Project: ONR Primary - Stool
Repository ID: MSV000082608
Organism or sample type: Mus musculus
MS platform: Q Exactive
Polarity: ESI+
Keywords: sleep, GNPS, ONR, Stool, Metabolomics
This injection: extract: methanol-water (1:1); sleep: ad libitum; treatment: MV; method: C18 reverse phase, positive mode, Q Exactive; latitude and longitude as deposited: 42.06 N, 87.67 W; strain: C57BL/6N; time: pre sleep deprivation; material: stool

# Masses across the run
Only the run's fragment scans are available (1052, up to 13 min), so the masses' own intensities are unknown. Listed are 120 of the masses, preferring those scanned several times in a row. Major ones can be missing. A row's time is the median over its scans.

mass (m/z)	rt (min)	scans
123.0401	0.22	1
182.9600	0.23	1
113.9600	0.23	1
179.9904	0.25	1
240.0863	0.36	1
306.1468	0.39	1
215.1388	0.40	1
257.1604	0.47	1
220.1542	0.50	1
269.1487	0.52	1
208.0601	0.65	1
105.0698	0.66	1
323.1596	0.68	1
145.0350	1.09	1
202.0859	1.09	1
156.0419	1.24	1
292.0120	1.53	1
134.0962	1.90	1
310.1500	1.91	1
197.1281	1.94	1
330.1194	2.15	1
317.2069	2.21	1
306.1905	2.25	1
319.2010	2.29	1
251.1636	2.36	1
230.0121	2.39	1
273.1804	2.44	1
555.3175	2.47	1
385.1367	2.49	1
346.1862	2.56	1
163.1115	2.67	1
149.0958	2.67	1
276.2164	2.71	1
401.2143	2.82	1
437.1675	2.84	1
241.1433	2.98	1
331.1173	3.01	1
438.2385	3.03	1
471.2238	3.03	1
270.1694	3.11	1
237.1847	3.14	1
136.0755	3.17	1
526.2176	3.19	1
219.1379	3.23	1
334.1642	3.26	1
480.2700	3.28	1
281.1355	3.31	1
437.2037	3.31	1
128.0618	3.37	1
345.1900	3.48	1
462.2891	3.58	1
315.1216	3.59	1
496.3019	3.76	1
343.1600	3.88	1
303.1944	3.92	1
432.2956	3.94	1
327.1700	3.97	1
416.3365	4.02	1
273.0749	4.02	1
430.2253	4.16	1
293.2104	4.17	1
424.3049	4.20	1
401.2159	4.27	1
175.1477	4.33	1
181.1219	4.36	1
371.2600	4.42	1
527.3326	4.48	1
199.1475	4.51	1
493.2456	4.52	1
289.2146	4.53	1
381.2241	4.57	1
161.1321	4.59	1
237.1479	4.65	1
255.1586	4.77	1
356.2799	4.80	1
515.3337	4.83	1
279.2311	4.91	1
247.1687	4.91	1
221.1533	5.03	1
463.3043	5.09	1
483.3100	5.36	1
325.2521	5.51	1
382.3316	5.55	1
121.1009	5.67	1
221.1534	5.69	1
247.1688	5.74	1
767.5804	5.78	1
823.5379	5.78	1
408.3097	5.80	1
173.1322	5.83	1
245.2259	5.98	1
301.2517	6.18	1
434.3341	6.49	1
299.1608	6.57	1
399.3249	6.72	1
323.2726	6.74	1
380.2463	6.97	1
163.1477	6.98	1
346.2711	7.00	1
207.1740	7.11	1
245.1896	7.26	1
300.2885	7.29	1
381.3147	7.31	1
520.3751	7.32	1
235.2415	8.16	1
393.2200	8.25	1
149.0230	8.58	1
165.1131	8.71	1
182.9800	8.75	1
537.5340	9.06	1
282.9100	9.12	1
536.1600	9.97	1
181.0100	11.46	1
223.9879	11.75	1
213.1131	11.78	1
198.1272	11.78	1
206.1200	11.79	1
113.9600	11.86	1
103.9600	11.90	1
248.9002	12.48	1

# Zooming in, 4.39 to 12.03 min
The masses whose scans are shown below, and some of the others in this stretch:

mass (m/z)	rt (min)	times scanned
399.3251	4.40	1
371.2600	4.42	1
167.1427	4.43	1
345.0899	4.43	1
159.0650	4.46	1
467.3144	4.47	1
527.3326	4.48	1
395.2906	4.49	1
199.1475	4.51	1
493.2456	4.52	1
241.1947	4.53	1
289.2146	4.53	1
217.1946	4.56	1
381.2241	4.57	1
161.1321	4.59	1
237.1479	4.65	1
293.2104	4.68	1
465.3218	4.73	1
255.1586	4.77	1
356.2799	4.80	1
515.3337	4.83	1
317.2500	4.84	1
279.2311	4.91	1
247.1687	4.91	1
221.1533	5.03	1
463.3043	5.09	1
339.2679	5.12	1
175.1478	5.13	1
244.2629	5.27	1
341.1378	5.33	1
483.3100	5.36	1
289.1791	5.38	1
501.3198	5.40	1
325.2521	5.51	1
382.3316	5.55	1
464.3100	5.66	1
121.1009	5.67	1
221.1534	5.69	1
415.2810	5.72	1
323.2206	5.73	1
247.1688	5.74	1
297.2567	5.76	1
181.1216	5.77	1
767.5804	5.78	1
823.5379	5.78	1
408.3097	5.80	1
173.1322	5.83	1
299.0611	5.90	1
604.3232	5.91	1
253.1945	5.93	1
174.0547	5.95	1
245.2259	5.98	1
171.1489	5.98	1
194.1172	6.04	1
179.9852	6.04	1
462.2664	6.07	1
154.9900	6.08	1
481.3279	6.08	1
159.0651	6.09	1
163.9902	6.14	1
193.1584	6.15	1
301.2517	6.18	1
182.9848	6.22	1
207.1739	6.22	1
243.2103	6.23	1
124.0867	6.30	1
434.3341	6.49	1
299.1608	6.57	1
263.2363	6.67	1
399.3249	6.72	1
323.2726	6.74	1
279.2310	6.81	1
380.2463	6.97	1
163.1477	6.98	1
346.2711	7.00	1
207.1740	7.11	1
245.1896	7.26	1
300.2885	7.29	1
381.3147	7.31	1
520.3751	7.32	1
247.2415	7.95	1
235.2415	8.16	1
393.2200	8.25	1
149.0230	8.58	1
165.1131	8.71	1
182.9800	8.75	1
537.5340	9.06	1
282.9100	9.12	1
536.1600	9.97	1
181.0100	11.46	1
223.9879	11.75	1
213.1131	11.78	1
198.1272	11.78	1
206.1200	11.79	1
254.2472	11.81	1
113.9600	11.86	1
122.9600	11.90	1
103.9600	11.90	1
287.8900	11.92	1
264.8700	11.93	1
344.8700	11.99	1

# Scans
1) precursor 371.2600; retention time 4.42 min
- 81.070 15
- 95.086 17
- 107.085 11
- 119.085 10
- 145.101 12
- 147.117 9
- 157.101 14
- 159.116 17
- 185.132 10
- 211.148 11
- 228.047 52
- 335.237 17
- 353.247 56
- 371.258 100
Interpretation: Low-mass fragments fit 159.116 C12H15+, 157.101 C12H13+, 145.101 C11H13+, 95.086 C7H11+, 81.070 C6H9+. Formula: undetermined. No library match.

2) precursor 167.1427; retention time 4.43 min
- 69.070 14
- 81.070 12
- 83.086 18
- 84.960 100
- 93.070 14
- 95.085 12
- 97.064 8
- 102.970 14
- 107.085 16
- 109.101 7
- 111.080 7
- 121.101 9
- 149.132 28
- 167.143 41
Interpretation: Neutral losses: H2O to 149.132. Peaks explained: 149.132 C11H17+, 107.085 C8H11+, 93.070 C7H9+, 83.086 C6H11+. The ion is C11H19O+.

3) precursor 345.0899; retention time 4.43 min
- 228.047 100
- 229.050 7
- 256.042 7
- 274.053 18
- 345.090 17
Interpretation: Ion C17H17N2O4S+, likely [M+H]+ of C17H16N2O4S; structure open. This scan alone may not settle the call. Confidence 0.75.

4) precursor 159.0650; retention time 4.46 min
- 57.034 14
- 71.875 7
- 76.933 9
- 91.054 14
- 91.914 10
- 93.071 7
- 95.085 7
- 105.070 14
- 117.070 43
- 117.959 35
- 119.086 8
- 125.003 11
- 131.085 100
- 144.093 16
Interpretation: Ion formula probably C7H11O4+. This scan alone may not settle the call.

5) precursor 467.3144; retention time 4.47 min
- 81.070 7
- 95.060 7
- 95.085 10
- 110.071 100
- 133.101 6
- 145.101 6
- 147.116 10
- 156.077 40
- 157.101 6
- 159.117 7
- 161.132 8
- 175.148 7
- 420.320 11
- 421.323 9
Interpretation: Ion formula probably C30H43O4+. This scan alone may not settle the call.

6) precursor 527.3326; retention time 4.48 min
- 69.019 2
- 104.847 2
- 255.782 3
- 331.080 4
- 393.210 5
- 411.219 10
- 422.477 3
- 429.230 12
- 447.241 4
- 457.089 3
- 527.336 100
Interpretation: Ion formula probably C30H48NaO6+. This scan alone may not settle the call.

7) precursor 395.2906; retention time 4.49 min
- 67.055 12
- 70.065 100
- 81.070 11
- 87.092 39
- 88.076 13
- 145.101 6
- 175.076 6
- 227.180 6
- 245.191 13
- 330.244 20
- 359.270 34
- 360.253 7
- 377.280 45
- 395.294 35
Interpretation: Neutral losses: H2O to 377.280, 2 H2O to 359.270. Fragment formulas: 377.280 C22H37N2O3+, 70.065 C4H8N+. Ion C22H39N2O4+, likely [M+H]+ of C22H38N2O4; structure open. Confidence 0.83.

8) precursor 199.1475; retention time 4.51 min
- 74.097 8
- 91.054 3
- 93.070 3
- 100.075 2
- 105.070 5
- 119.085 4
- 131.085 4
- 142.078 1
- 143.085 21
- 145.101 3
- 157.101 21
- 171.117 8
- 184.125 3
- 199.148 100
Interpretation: Neutral losses: C2H4 to 171.117, C3H6 to 157.101, C4H8 to 143.085, C5H8 to 131.085. Fragments: 171.117 C13H15+, 157.101 C12H13+, 143.085 C11H11+, 131.085 C10H11+, 119.085 C9H11+, 105.070 C8H9+. Ion formula probably C15H19+. Confidence 0.64.

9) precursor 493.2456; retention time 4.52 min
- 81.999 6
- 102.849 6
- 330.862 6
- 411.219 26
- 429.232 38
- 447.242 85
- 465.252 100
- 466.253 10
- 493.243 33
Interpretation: Neutral losses: CO to 465.252. Ranked ion formulas (unconfirmed): C23H41O9S+, score 0.19; C32H33N2O3+, score 0.17. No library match.

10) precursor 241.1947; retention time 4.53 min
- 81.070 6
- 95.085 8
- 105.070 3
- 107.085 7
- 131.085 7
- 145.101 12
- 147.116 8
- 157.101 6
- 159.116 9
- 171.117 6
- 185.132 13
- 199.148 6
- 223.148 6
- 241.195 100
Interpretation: Neutral losses: C3H6 to 199.148, C4H8 to 185.132. Ion C18H25+, likely [M+H-2H2O]+ of C18H28O2; structure open. Confidence 0.81.
Ranked candidates:
- 0.26 19 norandrosterone, CC12CCC3C4CCC(O)CC4CCC3C1CCC2=O as [M+H-2H2O]+
- 0.08 CC1=C2CCC3C4=C(CCC3C2CC1)CC(O)CC4 as [M+H-H2O]+
- 0.03 CC12CCC3C4=C(CCCC4)CCC3C1CCC2=O as [M+H-H2O]+
- 0.63 other

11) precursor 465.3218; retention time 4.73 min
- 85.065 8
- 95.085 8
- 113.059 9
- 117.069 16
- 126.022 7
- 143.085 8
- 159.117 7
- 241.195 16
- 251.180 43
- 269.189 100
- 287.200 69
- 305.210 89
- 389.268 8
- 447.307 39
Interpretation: Fragments: 305.210 C19H29O3+, 287.200 C19H27O2+, 251.180 C19H23+. Ion C27H45O6+, likely [M+H]+ of C27H44O6; structure open. Confidence 0.93. Class: Steroids and steroid derivatives.

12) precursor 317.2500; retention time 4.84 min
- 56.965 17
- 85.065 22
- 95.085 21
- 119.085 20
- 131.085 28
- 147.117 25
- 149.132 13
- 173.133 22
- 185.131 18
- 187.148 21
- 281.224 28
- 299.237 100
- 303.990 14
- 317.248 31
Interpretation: Low-mass fragments fit 95.085 C7H11+, 85.065 C5H9O+. Formula: undetermined. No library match.

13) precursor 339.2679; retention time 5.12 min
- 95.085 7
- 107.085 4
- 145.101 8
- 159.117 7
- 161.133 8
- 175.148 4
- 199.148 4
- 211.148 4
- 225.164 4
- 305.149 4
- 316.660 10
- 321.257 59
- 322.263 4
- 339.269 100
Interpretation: Peaks explained: 321.257 C24H33+, 161.133 C12H17+, 145.101 C11H13+. Ion formula probably C24H35O+. Confidence 0.79.
Ranked candidates for C24H34O [M+H]+:
- 0.21 CC12CCC3C(CCC4CC(=C5C=CC=C5)CCC43C)C1CCC2O
- 0.08 C=C1CCCCC1=CC=C1CCCC2(C)C1CCC2C(C)C=CC=O
- 0.05 CC(C=CC1=C(C)CCCC1(C)C)=CC=C1CCCCCC1=CC=O
- 0.66 other

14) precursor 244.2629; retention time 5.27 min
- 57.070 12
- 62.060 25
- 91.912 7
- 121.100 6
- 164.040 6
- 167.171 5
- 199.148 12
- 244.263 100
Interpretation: Assigned product ions: 62.060 C2H8NO+, 57.070 C4H9+. Ion C15H34NO+, likely [M+H]+ of C15H33NO; structure open.

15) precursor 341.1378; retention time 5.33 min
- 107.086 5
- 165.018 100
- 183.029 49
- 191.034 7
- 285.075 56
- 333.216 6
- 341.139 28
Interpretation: Assigned ions: 285.075 C16H13O5+, 191.034 C10H7O4+, 183.029 C8H7O5+, 165.018 C8H5O4+, 107.086 C8H11+. The ion is C20H21O5+. Confidence 1.00.

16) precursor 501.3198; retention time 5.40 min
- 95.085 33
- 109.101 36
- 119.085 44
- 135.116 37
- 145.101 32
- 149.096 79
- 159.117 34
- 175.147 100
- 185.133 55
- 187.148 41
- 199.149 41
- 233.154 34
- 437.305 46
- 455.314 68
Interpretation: Fragments: 437.305 C29H41O3+, 199.149 C15H19+, 187.148 C14H19+, 185.133 C14H17+, 175.147 C13H19+, 119.085 C9H11+. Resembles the [M+H]+ spectrum of ilexgeninA (CC1CCC2(C(=O)O)CCC3(C)C(=CCC4C5(C)CCC(O)C(C)(C(=O)O)C5CCC43C)C2C1(C)O, m/z 503.3367); the precursor differs by -H2. 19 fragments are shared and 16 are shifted. Formula C30H44O6, [M+H]+. The link is tentative.

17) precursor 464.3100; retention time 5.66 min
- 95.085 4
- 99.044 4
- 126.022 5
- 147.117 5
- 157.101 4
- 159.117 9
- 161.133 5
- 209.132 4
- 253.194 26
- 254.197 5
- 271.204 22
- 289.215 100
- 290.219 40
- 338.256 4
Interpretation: Low-mass fragments fit 161.133 C12H17+, 159.117 C12H15+. Ranked ion formulas (unconfirmed): C25H42N3O5+, score 0.14. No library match.

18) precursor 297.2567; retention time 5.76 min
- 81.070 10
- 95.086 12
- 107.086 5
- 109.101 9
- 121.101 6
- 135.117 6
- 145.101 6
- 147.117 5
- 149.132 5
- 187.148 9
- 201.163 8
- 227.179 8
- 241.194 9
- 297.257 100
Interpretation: Peaks explained: 95.086 C7H11+, 81.070 C6H9+. The ion is C22H33+. Confidence 0.94.

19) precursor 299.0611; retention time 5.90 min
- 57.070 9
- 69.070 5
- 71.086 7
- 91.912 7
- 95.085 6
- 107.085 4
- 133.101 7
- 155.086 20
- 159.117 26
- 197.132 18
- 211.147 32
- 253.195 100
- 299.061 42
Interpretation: Likely metal adduct ion. This scan alone may not settle the call. Confidence 0.73.

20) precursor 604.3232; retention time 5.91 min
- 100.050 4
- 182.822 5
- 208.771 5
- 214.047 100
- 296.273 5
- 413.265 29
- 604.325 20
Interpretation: Ion C34H47NNaO7+, likely [M+Na]+ of C34H47NO7; structure open. This scan alone may not settle the call. Confidence 0.78.
Ranked candidates for C34H47NO7 [M+Na]+:
- 0.14 CC(CCC(=O)O)C1CCC2C3C(O)CC4CC(OC(=O)CC5C(=O)Nc6ccccc65)CCC4(C)C3CC(O)C12C (in silico)
- 0.86 other

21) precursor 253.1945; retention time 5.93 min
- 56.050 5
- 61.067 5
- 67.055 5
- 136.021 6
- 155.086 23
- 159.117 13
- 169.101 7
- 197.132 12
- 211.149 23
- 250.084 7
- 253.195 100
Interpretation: Neutral losses: C4H8 to 197.132. The ion is C19H25+. This scan alone may not settle the call. Confidence 0.98.

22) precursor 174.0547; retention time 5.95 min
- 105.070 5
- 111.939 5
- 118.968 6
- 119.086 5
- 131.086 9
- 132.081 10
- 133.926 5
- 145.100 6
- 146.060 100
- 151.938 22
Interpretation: Neutral losses: CO to 146.060. Ion C10H8NO2+, likely [M+H]+ of C10H7NO2; structure open. Confidence 0.86.
Ranked candidates:
- 0.18 (2-oxo-2,3-dihydro-1H-indol-3-yl)acetic acid, O=C(O)CC1C(O)=Nc2ccccc21 as [M+H-H2O]+
- 0.09 N-Phenylmaleimide, O=C1C=CC(=O)N1c1ccccc1 as [M+H]+
- 0.04 2-quinolinecarboxylic acid, O=C(O)c1ccc2ccccc2n1 as [M+H]+
- 0.69 other

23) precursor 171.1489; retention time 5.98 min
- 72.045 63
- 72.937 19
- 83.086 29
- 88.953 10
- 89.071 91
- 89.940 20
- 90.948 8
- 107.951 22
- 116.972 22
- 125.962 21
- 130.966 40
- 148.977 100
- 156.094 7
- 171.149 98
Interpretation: Fragment formulas: 89.071 C3H9N2O+, 83.086 C6H11+, 72.045 C3H6NO+. Ion formula probably C9H19N2O+.

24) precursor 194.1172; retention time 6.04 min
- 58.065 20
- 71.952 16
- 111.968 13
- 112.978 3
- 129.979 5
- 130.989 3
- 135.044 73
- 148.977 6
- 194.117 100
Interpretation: Neutral losses: C3H9N to 135.044. Assigned product ions: 135.044 C8H7O2+, 58.065 C3H8N+. Ion C11H16NO2+, likely [M]+ of C11H16NO2; structure open. Confidence 0.80.
Ranked candidates for C11H16NO2 [M]+:
- 0.48 (4-carboxyphenyl)methyl-trimethylazanium, C[N+](C)(C)Cc1ccc(C(=O)O)cc1
- 0.03 (3-carboxyphenyl)methyl-trimethylazanium, C[N+](C)(C)Cc1cccc(C(=O)O)c1
- 0.49 other

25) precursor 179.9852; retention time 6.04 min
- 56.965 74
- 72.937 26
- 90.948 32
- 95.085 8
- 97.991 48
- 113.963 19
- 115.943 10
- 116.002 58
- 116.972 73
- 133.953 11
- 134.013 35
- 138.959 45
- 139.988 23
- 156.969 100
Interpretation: Likely inorganic or metal-containing ion. Confidence 0.80.

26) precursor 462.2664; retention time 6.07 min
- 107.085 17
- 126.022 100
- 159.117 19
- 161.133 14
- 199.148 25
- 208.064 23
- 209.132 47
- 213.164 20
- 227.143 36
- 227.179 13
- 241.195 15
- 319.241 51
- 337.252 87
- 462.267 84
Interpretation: Fragment formulas: 337.252 C24H33O+, 319.241 C24H31+, 126.022 C2H8NO3S+. Ion formula probably C26H40NO4S+. Confidence 0.64.

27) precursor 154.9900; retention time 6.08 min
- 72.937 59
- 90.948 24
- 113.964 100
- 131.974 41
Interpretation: Likely inorganic or metal-containing ion. Confidence 0.80.

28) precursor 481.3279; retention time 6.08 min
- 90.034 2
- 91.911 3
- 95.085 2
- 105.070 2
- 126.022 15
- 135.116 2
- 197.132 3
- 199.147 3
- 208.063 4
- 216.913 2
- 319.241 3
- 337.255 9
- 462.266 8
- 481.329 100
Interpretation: The ion is C29H46NaO4+. Another ion of the same compound would help confirm this.

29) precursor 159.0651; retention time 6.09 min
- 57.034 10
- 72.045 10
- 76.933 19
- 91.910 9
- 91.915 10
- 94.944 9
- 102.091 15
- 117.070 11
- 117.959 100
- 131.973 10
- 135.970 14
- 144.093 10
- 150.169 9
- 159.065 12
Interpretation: Likely inorganic or metal-containing ion. This scan alone may not settle the call. Confidence 0.78.

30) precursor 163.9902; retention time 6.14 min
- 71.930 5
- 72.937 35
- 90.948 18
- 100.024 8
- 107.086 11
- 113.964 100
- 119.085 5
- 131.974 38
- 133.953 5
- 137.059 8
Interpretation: Likely inorganic or metal-containing ion. Confidence 0.80.

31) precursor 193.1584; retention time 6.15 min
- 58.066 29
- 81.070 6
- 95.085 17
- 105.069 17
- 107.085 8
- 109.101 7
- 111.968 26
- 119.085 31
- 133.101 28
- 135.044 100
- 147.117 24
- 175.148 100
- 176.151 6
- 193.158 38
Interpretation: Neutral losses: H2O to 175.148, C2H6O to 147.117. Fragments: 175.148 C13H19+, 119.085 C9H11+. Ion C13H21O+, likely [M+H]+ of C13H20O; structure open. Confidence 0.73.
Ranked candidates for C13H20O [M+H]+:
- 0.18 Ionone, CC(=O)C=CC1C(C)=CCCC1(C)C
- 0.82 other

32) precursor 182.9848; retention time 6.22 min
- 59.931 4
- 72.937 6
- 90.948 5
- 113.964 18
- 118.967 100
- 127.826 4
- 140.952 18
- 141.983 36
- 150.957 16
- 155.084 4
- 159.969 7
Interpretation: Likely inorganic or metal-containing ion. Confidence 0.80.

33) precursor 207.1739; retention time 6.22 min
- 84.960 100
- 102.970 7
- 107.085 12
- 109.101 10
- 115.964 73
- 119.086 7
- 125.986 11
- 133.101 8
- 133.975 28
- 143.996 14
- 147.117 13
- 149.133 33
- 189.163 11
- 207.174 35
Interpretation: Neutral losses: H2O to 189.163. Fragments: 189.163 C14H21+, 149.133 C11H17+, 147.117 C11H15+, 107.085 C8H11+. The ion is C14H23O+. Some main peaks are unassigned, so the spectrum may be mixed.

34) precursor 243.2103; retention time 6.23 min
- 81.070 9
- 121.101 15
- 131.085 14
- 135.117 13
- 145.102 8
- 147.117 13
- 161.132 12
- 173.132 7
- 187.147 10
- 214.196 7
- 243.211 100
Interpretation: Neutral losses: C4H8 to 187.147. The ion is C18H27+. This scan alone may not settle the call. Confidence 0.93.
Ranked candidates for C18H26 [M+H]+:
- 0.19 octadeca-1,3,6,9,12,15-hexaene, C=CC=CCC=CCC=CCC=CCC=CCC
- 0.03 10-methylheptadeca-1,8-dien-11,13-diyne, C=CCCCCCC=CC(C)C#CC#CCCC
- 0.03 5-methyltetracyclo[7.5.3.01,10.04,9]heptadeca-2,7-diene, CC1CC=CC23CCCC4(C=CC12)CCCCC43
- 0.75 other

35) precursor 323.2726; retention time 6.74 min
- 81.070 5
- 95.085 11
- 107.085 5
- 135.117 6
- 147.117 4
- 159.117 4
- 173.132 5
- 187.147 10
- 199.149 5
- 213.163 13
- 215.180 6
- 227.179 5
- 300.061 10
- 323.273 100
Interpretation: Fragments: 213.163 C16H21+, 187.147 C14H19+, 135.117 C10H15+, 95.085 C7H11+. The ion is C24H35+. Confidence 0.94.

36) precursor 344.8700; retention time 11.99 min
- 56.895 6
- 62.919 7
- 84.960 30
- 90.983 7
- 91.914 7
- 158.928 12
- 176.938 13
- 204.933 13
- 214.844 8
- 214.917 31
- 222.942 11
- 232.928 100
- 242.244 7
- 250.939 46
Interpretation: Likely inorganic or metal-containing ion. Confidence 0.80.

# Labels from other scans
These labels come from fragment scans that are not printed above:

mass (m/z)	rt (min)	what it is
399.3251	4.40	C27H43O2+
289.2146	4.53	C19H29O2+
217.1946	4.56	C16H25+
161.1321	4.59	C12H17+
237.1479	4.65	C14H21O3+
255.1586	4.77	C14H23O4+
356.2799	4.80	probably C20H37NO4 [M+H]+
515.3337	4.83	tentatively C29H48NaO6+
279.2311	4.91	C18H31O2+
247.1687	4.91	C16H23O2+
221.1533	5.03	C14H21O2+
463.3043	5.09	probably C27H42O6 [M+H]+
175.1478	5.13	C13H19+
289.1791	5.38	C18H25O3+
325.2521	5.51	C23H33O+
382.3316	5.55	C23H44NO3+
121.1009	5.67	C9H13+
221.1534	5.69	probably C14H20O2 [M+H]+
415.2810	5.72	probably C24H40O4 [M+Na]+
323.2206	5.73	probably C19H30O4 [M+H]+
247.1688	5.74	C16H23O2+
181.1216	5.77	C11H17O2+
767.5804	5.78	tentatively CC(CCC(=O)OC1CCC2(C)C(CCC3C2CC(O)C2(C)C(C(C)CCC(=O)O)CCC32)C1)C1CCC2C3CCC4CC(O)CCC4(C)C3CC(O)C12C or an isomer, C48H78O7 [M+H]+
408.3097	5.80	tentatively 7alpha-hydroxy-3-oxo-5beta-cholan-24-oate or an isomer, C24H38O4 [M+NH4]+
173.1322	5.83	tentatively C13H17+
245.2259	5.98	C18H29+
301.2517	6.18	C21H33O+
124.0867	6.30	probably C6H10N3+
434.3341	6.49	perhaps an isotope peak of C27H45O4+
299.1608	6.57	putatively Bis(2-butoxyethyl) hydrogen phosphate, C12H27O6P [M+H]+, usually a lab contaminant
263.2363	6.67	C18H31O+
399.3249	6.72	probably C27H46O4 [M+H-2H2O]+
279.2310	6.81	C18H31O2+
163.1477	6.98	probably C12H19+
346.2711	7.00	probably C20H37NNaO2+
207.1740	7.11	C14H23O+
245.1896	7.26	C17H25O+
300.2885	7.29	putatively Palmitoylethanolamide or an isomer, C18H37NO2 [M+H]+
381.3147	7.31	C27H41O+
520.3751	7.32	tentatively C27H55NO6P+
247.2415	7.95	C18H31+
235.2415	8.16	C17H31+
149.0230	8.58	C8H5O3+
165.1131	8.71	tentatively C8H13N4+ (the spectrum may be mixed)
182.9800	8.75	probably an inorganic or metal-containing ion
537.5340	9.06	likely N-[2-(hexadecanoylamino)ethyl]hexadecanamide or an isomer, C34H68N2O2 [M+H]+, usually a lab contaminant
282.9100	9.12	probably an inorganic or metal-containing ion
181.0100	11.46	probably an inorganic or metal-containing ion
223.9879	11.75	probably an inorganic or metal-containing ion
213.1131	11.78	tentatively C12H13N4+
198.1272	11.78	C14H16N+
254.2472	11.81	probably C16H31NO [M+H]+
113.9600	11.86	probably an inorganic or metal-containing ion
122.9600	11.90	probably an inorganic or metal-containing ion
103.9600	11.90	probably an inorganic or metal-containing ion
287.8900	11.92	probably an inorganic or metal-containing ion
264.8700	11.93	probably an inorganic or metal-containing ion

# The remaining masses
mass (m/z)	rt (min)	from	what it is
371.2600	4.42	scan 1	not assigned
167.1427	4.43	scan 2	probably C11H19O+
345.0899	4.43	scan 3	probably C17H16N2O4S [M+H]+
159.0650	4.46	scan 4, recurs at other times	tentatively C7H11O4+ (perhaps background, or a peak's tail)
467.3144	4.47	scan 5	tentatively C30H43O4+
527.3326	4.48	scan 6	tentatively C30H48NaO6+
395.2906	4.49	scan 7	probably C22H38N2O4 [M+H]+
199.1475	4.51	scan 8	tentatively C15H19+
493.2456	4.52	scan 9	not assigned
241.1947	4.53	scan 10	probably C18H28O2 [M+H-2H2O]+
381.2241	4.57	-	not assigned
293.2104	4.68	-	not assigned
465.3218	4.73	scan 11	probably C27H44O6 [M+H]+
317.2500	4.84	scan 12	not assigned
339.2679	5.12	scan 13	tentatively C24H35O+
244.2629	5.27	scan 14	probably C15H33NO [M+H]+
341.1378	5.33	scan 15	C20H21O5+
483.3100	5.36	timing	probably [M+H-H2O]+ of the molecule that gives 501.3198 (C30H44O6)
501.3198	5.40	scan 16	probably C30H44O6 [M+H]+
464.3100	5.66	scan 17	not assigned
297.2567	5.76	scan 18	C22H33+
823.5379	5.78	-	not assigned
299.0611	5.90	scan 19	probably a metal adduct ion
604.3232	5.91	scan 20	probably C34H47NO7 [M+Na]+
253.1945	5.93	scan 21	probably C19H25+
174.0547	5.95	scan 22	probably C10H7NO2 [M+H]+
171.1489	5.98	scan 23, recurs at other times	tentatively C9H19N2O+ (perhaps background, or a peak's tail)
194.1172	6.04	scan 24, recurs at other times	probably C11H16NO2 [M]+ (perhaps background, or a peak's tail)
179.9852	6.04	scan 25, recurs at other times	probably an inorganic or metal-containing ion (perhaps background, or a peak's tail)
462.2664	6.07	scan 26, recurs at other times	tentatively C26H40NO4S+ (perhaps background, or a peak's tail)
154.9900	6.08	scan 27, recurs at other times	probably an inorganic or metal-containing ion (perhaps background, or a peak's tail)
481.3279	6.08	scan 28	probably C29H46NaO4+
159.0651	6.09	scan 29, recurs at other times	probably an inorganic or metal-containing ion (perhaps background, or a peak's tail)
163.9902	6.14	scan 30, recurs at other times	probably an inorganic or metal-containing ion (perhaps background, or a peak's tail)
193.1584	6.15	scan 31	probably C13H20O [M+H]+
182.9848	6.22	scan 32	probably an inorganic or metal-containing ion
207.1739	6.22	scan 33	probably C14H23O+ (the spectrum may be mixed)
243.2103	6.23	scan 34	probably C18H27+
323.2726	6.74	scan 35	C24H35+
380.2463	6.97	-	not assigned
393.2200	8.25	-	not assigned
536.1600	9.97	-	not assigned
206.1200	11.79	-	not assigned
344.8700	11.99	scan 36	probably an inorganic or metal-containing ion

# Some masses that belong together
- At 5.40 min, 2 masses probably come from one molecule, C30H44O6: 501.3198 [M+H]+ and 483.3100 [M+H-H2O]+.